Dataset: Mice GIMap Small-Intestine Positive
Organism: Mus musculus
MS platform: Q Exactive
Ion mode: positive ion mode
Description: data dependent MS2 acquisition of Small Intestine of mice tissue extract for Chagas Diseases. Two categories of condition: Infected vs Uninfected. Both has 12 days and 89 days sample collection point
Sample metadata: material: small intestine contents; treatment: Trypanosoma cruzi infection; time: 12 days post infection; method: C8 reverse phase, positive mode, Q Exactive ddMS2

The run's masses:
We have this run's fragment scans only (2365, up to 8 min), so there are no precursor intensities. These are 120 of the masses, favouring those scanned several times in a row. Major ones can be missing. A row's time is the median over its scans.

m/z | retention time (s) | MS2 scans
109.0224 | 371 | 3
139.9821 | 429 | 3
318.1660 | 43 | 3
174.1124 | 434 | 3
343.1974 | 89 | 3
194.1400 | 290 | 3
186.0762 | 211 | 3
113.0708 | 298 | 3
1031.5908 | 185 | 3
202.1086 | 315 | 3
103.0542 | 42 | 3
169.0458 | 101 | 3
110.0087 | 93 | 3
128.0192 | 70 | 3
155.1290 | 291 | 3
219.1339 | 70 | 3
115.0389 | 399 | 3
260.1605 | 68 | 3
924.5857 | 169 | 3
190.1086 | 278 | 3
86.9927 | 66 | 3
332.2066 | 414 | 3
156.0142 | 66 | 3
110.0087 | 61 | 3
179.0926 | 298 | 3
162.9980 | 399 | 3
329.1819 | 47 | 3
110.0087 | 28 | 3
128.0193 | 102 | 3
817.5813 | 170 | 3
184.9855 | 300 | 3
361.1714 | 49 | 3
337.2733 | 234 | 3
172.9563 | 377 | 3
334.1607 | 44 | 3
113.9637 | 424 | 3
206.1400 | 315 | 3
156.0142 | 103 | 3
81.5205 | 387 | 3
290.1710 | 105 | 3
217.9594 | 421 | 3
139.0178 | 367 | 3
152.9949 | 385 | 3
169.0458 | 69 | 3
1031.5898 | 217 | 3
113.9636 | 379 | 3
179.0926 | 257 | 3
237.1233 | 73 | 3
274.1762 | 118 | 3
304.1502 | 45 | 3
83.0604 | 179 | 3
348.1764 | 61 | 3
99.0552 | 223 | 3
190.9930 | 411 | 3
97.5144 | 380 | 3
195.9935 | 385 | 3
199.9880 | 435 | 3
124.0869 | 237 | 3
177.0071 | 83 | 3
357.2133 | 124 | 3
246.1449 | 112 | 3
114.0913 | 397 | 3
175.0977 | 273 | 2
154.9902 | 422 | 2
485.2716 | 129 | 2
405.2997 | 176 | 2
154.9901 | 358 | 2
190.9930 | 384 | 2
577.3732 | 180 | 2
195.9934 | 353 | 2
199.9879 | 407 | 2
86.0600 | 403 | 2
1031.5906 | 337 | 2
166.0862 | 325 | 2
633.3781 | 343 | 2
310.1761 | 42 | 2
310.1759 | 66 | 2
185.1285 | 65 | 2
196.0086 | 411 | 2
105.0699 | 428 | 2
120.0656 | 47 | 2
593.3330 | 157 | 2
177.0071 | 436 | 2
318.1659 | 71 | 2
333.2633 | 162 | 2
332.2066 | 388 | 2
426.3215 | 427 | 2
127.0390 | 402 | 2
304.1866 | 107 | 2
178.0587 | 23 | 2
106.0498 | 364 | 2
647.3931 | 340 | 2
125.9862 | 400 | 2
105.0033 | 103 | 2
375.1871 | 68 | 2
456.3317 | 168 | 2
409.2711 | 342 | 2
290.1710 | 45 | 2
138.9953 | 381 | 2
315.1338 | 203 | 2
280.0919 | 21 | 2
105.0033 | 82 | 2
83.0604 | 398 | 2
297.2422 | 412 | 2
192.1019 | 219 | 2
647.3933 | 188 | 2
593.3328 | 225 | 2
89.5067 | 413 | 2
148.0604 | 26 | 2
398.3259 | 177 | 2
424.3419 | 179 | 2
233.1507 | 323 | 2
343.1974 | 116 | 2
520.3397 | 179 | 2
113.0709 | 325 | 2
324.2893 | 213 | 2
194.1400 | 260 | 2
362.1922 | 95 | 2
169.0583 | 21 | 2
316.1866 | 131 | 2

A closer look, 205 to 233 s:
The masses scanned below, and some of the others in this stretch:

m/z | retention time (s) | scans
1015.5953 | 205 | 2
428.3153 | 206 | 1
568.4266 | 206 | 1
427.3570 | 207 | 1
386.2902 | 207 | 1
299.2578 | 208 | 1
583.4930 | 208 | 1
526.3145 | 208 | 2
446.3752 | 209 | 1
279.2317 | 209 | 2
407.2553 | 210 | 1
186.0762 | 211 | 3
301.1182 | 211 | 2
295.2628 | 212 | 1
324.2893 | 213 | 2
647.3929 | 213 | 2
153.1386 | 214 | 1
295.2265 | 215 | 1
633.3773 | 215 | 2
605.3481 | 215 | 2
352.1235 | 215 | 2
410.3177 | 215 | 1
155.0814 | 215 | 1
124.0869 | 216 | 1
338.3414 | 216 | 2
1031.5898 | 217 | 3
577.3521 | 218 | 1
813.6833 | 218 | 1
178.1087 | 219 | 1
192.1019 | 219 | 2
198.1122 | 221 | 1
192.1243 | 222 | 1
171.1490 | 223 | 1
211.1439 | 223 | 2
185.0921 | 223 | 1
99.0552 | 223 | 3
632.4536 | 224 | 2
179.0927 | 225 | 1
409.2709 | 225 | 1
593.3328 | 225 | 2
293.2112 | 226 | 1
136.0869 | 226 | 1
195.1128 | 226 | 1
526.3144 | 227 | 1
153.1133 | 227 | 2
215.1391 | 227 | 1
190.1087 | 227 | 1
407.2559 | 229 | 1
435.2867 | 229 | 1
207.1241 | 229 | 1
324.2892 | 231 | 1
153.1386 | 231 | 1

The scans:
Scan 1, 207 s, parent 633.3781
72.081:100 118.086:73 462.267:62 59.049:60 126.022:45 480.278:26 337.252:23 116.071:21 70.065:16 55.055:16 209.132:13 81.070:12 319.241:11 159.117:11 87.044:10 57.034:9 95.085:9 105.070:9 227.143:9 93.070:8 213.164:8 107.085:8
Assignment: Ion formula probably C31H57N2O9S+.
Peak formulas, by exact mass:
  55.055 C4H7+
  57.034 C3H5O+
  59.049 C3H7O+
  70.065 C4H8N+
  72.081 C4H10N+
  81.070 C6H9+
  87.044 C4H7O2+
  93.070 C7H9+
  95.085 C7H11+
  105.070 C8H9+
  107.085 C8H11+
  116.071 C5H10NO2+
  118.086 C5H12NO2+
  126.022 C2H8NO3S+
  159.117 C12H15+
  213.164 C16H21+
  227.143 C16H19O+
  319.241 C16H35N2O2S+

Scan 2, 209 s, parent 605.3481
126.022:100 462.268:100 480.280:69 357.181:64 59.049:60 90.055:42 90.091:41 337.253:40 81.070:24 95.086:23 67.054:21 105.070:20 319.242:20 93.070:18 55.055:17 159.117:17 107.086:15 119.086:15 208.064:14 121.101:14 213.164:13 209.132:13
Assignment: Low-mass fragments fit 159.117 C12H15+, 121.101 C9H13+, 119.086 C9H11+, 107.086 C8H11+, 105.070 C8H9+, 95.086 C7H11+, 93.070 C7H9+, 90.091 C4H12NO+, 90.055 C3H8NO2+, 81.070 C6H9+, 67.054 C5H7+, 59.049 C3H7O+, 55.055 C4H7+.

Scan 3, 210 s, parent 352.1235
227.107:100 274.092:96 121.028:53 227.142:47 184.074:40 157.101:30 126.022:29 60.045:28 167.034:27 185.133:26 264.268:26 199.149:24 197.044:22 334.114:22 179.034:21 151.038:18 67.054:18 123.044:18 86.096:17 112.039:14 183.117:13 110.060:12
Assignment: Mass differences fit H2O to 334.114. Low-mass fragments fit 123.044 C7H7O2+, 112.039 C5H6NO2+, 110.060 C6H8NO+, 86.096 C5H12N+, 67.054 C5H7+, 60.045 C2H6NO+.

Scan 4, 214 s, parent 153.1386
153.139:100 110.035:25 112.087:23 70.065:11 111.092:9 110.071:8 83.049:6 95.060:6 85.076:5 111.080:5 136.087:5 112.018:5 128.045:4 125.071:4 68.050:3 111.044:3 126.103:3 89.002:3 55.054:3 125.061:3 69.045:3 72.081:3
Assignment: Ion formula probably C9H17N2+.

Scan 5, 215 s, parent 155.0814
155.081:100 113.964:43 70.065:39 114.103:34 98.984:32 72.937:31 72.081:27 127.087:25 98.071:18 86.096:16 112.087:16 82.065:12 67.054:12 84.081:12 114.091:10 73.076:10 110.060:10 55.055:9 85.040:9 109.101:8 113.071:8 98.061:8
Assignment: Composition C7H11N2O2+; not identified further.

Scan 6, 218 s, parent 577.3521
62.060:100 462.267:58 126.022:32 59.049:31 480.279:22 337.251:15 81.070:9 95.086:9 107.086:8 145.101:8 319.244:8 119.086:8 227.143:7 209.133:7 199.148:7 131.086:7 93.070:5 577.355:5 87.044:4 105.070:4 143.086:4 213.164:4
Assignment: Ion formula probably C28H53N2O8S+.
Peak formulas, by exact mass:
  59.049 C3H7O+
  62.060 C2H8NO+
  81.070 C6H9+
  87.044 C4H7O2+
  93.070 C7H9+
  95.086 C7H11+
  105.070 C8H9+
  107.086 C8H11+
  119.086 C9H11+
  126.022 C2H8NO3S+
  131.086 C10H11+
  143.086 C11H11+
  145.101 C11H13+
  199.148 C15H19+
  209.133 C16H17+
  227.143 C16H19O+
  337.251 C16H37N2O3S+
  462.267 C26H40NO4S+
  480.279 C26H42NO5S+
  577.355 precursor
Candidates for C28H49NO8S [M+NH4]+, with the chance of each:
  CC(CCC(=O)NCCS(=O)(=O)O)C1CCC2C3C(O)CC4CC(OCCO)CCC4(C)C3CC(O)C12C (in silico), p=12%
  none of these, p=88%

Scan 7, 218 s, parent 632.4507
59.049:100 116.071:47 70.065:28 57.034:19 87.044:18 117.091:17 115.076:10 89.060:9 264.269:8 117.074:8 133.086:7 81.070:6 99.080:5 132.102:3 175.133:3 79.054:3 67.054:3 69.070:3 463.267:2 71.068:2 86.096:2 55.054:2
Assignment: Low-mass fragments fit 133.086 C6H13O3+, 117.091 C6H13O2+, 116.071 C5H10NO2+, 115.076 C6H11O2+, 99.080 C6H11O+, 89.060 C4H9O2+, 87.044 C4H7O2+, 81.070 C6H9+, 70.065 C4H8N+, 59.049 C3H7O+, 57.034 C3H5O+. Often a marker: 70.065 (proline immonium); isomers are possible. Tentative formulas, best first: C37H62NO7+, score 0.47.

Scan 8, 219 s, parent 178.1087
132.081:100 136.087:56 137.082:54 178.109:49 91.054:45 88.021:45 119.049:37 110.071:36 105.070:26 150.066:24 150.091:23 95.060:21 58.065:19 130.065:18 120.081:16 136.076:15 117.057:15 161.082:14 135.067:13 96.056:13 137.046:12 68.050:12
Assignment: Composition C8H12N5+; not identified further.

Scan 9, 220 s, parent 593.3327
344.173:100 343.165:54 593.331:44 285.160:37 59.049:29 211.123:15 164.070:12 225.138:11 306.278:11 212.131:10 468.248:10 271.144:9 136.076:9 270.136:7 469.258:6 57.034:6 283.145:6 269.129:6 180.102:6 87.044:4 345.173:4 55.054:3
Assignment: Ion C33H45N4O6+, likely [M+H]+ of C33H44N4O6; structure open. Class: Tetrapyrroles and derivatives.
Peak formulas, by exact mass:
  57.034 C3H5O+
  59.049 C3H7O+
  87.044 C4H7O2+
  136.076 C8H10NO+
  164.070 C9H10NO2+
  180.102 C10H14NO2+
  211.123 C14H15N2+
  225.138 C15H17N2+
  269.129 C16H17N2O2+
  271.144 C16H19N2O2+
  285.160 C17H21N2O2+
  343.165 C19H23N2O4+
  344.173 C19H24N2O4+•
  468.248 C26H34N3O5+
  469.258 C28H37O6+
  593.331 precursor
Candidates for C33H44N4O6 [M+H]+, with the chance of each:
  CCC1=C(C)C(CC2=NC(=Cc3[nH]c(CC4NC(=O)C(C)C4CC)c(C)c3CCC(=O)O)C(CCC(=O)O)=C2C)NC1=O (in silico), p=17%
  none of these, p=83%

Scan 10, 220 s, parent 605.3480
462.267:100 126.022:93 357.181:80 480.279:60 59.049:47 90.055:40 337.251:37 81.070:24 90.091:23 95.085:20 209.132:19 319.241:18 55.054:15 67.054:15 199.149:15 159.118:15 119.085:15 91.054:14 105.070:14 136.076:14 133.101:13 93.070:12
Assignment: Low-mass fragments fit 136.076 C8H10NO+, 133.101 C10H13+, 119.085 C9H11+, 105.070 C8H9+, 95.085 C7H11+, 93.070 C7H9+, 91.054 C7H7+, 90.091 C4H12NO+, 90.055 C3H8NO2+, 81.070 C6H9+, 67.054 C5H7+, 59.049 C3H7O+, 55.054 C4H7+.

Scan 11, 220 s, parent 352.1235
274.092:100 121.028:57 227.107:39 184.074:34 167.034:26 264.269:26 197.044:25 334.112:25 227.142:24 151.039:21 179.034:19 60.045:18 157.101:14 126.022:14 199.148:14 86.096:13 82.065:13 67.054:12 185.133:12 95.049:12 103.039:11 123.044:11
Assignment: Mass differences fit H2O to 334.112. Low-mass fragments fit 123.044 C7H7O2+, 103.039 C4H7O3+, 95.049 C6H7O+, 86.096 C5H12N+, 82.065 C5H8N+, 67.054 C5H7+, 60.045 C2H6NO+.

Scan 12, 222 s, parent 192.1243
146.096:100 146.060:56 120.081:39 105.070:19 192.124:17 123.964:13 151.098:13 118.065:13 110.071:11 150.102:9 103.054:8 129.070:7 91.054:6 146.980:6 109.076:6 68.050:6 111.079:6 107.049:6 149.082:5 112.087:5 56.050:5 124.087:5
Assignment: Ion formula probably C9H14N5+. This scan alone may not settle the call.

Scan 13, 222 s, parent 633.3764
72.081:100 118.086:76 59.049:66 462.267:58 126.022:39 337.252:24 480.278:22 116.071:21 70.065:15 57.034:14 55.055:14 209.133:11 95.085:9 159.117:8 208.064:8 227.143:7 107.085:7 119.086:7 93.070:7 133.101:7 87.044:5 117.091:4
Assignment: Ion formula probably C31H57N2O9S+.
Peak formulas, by exact mass:
  55.055 C4H7+
  57.034 C3H5O+
  59.049 C3H7O+
  70.065 C4H8N+
  72.081 C4H10N+
  87.044 C4H7O2+
  93.070 C7H9+
  95.085 C7H11+
  107.085 C8H11+
  116.071 C5H10NO2+
  117.091 C6H13O2+
  118.086 C5H12NO2+
  119.086 C9H11+
  126.022 C2H8NO3S+
  133.101 C10H13+
  159.117 C12H15+
  208.064 C7H14NO4S+
  227.143 C16H19O+

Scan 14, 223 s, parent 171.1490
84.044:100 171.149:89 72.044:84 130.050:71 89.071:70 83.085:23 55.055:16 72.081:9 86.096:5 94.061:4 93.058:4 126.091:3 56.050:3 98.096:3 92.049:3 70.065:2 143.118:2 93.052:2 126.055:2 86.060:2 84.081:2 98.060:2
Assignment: Ion formula probably C9H19N2O+.
Peak formulas, by exact mass:
  55.055 C4H7+
  72.044 C3H6NO+
  72.081 C4H10N+
  83.085 C6H11+
  84.044 C4H6NO+
  86.096 C5H12N+
  89.071 C3H9N2O+
  171.149 precursor

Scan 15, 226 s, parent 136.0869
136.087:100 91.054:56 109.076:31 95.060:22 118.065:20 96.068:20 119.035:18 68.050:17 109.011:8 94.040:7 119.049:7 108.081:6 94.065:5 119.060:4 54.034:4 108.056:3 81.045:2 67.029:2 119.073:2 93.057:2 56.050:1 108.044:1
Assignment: Composition C7H10N3+; not identified further.

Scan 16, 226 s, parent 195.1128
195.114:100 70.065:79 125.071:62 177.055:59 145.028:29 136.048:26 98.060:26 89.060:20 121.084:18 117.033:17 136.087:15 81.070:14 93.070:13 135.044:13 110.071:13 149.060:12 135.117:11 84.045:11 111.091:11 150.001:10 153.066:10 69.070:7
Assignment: Tentatively O=C1C2CCCN2C(=O)C2CCCN12 or a related isomer (C10H14N2O2, [M+H]+).
Peak formulas, by exact mass:
  69.070 C5H9+
  70.065 C4H8N+
  81.070 C6H9+
  84.045 C4H6NO+
  93.070 C7H9+
  98.060 C5H8NO+
  111.091 C6H11N2+
  117.033 C8H5O+
  125.071 C6H9N2O+
  135.044 C8H7O2+
  149.060 C9H9O2+
  153.066 C7H9N2O2+
  195.114 precursor

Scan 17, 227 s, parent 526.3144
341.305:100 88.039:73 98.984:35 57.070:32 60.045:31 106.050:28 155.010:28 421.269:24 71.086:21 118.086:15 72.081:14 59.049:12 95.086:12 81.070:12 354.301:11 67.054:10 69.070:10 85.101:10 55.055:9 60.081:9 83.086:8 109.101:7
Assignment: A weak lead: LPS 18:0, C24H48NO9P, [M+H]+.
Peak formulas, by exact mass:
  55.055 C4H7+
  57.070 C4H9+
  59.049 C3H7O+
  60.045 C2H6NO+
  60.081 C3H10N+
  67.054 C5H7+
  69.070 C5H9+
  71.086 C5H11+
  72.081 C4H10N+
  81.070 C6H9+
  83.086 C6H11+
  85.101 C6H13+
  88.039 C3H6NO2+
  95.086 C7H11+
  98.984 H4O4P+
  106.050 C3H8NO3+
  109.101 C8H13+
  118.086 C5H12NO2+
  155.010 C3H8O5P+
  341.305 C21H41O3+
  354.301 C21H40NO3+

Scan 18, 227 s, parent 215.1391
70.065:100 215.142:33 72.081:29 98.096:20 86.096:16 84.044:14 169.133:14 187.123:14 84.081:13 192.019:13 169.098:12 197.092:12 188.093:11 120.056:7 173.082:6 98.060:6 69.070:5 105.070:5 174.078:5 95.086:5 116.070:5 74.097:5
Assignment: Ion C10H19N2O3+, likely [M+H]+ of C10H18N2O3; structure open. Class: Carboxylic acids and derivatives.
Peak formulas, by exact mass:
  69.070 C5H9+
  70.065 C4H8N+
  72.081 C4H10N+
  74.097 C4H12N+
  84.044 C4H6NO+
  84.081 C5H10N+
  86.096 C5H12N+
  95.086 C7H11+
  98.060 C5H8NO+
  98.096 C6H12N+
  105.070 C8H9+
  116.070 C5H10NO2+
  169.098 C8H13N2O2+
  169.133 C9H17N2O+

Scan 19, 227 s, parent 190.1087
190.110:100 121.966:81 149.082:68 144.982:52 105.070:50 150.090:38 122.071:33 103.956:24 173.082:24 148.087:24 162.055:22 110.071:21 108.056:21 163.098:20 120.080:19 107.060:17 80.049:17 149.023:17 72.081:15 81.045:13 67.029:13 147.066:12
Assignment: Composition C9H12N5+; not identified further. This scan alone may not settle the call.
Peak formulas, by exact mass:
  67.029 C3H3N2+
  80.049 C5H6N+
  81.045 C4H5N2+
  107.060 C6H7N2+
  108.056 C5H6N3+
  110.071 C5H8N3+
  122.071 C6H8N3+
  147.066 C7H7N4+
  148.087 C8H10N3+
  149.082 C7H9N4+
  150.090 C7H10N4+•
  163.098 C8H11N4+
  173.082 C9H9N4+
  190.110 precursor

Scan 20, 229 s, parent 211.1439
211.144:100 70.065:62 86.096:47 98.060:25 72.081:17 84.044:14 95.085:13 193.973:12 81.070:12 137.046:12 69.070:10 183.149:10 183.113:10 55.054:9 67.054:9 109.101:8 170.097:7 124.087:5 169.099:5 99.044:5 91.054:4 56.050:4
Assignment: Likely Cyclo(proline-leucine), CC(C)CC1NC(=O)C2CCCN2C1=O or a close isomer (C11H18N2O2, [M+H]+). Class: Carboxylic acids and derivatives.
Peak formulas, by exact mass:
  55.054 C4H7+
  56.050 C3H6N+
  67.054 C5H7+
  69.070 C5H9+
  70.065 C4H8N+
  72.081 C4H10N+
  81.070 C6H9+
  84.044 C4H6NO+
  86.096 C5H12N+
  91.054 C7H7+
  95.085 C7H11+
  98.060 C5H8NO+
  99.044 C5H7O2+
  109.101 C8H13+
  183.113 C9H15N2O2+
  183.149 C10H19N2O+
  211.144 precursor
Candidates for C11H18N2O2 [M+H]+, with the chance of each:
  Cyclo(proline-leucine), CC(C)CC1NC(=O)C2CCCN2C1=O, p=35%
  none of these, p=65%

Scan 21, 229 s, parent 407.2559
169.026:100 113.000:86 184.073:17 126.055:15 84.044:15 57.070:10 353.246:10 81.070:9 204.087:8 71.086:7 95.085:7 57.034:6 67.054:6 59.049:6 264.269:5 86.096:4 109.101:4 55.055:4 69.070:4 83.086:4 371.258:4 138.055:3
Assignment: Ion C20H40O6P+, likely [M+H]+ of C20H39O6P; structure open.
Peak formulas, by exact mass:
  57.034 C3H5O+
  57.070 C4H9+
  59.049 C3H7O+
  67.054 C5H7+
  71.086 C5H11+
  81.070 C6H9+
  95.085 C7H11+
  109.101 C8H13+
  113.000 CH6O4P+
  169.026 C4H10O5P+
  353.246 C17H38O5P+
Candidates, with the chance of each:
  CCCCCCCCCCCCCCCC(=O)OCC1COP(=O)(OC)O1 as [M+H]+ (in silico), p=16%
  CCCCCCCCCCCCCCCC(=O)OCC(O)COP(=O)(O)OC as [M+H-H2O]+, p=9%
  none of these, p=75%

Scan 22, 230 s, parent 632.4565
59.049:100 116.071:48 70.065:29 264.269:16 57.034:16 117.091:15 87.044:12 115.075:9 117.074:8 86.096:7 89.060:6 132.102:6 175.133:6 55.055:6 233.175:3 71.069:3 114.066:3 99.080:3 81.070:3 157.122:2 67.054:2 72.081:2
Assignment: Low-mass fragments fit 132.102 C6H14NO2+, 117.091 C6H13O2+, 116.071 C5H10NO2+, 115.075 C6H11O2+, 89.060 C4H9O2+, 87.044 C4H7O2+, 86.096 C5H12N+, 70.065 C4H8N+, 59.049 C3H7O+, 57.034 C3H5O+, 55.055 C4H7+. Often a marker: 70.065 (proline immonium); isomers are possible. Tentative formulas, best first: C34H66NO7S+, score 0.32.

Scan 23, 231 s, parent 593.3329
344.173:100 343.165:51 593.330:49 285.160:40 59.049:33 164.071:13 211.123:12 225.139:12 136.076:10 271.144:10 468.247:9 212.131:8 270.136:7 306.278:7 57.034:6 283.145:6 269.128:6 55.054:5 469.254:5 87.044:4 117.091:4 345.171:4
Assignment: Ion C33H45N4O6+, likely [M+H]+ of C33H44N4O6; structure open. Class: Tetrapyrroles and derivatives.
Peak formulas, by exact mass:
  55.054 C4H7+
  57.034 C3H5O+
  59.049 C3H7O+
  87.044 C4H7O2+
  117.091 C6H13O2+
  136.076 C8H10NO+
  164.071 C9H10NO2+
  211.123 C14H15N2+
  225.139 C15H17N2+
  269.128 C16H17N2O2+
  271.144 C16H19N2O2+
  283.145 C17H19N2O2+
  285.160 C17H21N2O2+
  343.165 C19H23N2O4+
  344.173 C19H24N2O4+•
  593.330 precursor
Candidates for C33H44N4O6 [M+H]+, with the chance of each:
  CCC1=C(C)C(CC2=NC(=Cc3[nH]c(CC4NC(=O)C(C)C4CC)c(C)c3CCC(=O)O)C(CCC(=O)O)=C2C)NC1=O (in silico), p=17%
  none of these, p=83%

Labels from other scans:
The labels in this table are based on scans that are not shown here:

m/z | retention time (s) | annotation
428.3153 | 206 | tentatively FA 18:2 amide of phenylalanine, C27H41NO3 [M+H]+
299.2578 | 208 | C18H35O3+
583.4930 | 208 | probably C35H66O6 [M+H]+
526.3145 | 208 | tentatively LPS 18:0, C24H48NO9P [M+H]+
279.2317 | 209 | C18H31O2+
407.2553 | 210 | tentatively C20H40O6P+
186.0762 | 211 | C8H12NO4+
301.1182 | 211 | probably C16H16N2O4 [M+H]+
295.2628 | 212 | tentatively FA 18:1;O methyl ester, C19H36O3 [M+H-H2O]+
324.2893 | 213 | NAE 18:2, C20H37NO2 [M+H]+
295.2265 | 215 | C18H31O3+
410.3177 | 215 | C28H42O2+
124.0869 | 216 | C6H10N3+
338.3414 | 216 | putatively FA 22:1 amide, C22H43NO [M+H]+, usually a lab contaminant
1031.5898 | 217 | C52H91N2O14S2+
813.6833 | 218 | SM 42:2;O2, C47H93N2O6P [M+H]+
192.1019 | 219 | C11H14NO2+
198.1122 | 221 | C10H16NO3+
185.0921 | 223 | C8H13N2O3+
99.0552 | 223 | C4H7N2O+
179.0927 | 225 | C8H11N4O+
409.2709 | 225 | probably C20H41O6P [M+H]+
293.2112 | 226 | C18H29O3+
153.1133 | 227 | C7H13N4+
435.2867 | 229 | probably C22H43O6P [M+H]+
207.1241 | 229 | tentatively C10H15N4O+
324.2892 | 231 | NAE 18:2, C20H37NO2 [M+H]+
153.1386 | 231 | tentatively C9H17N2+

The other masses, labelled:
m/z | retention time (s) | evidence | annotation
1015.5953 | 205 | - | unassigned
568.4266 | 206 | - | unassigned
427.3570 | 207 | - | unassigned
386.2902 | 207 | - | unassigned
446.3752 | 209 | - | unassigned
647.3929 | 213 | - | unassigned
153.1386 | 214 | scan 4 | tentatively C9H17N2+
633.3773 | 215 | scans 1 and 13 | tentatively C31H57N2O9S+
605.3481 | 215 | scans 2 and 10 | unassigned
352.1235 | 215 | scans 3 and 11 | unassigned
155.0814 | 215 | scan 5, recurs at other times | probably C7H11N2O2+ (perhaps background, or a peak's tail)
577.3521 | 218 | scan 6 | tentatively C28H53N2O8S+
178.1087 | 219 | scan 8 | probably C8H12N5+
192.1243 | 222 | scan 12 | tentatively C9H14N5+
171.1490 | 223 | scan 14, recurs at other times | tentatively C9H19N2O+ (perhaps background, or a peak's tail)
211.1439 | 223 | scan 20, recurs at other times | likely Cyclo(proline-leucine) or an isomer, C11H18N2O2 [M+H]+ (perhaps background, or a peak's tail)
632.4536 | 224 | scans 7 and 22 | unassigned
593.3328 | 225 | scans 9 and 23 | probably C33H44N4O6 [M+H]+
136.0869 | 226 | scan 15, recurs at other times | probably C7H10N3+ (perhaps background, or a peak's tail)
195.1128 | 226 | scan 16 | tentatively O=C1C2CCCN2C(=O)C2CCCN12 or an isomer, C10H14N2O2 [M+H]+
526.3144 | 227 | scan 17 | tentatively LPS 18:0, C24H48NO9P [M+H]+
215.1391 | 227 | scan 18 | probably C10H18N2O3 [M+H]+
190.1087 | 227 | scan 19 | probably C9H12N5+
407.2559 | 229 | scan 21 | probably C20H39O6P [M+H]+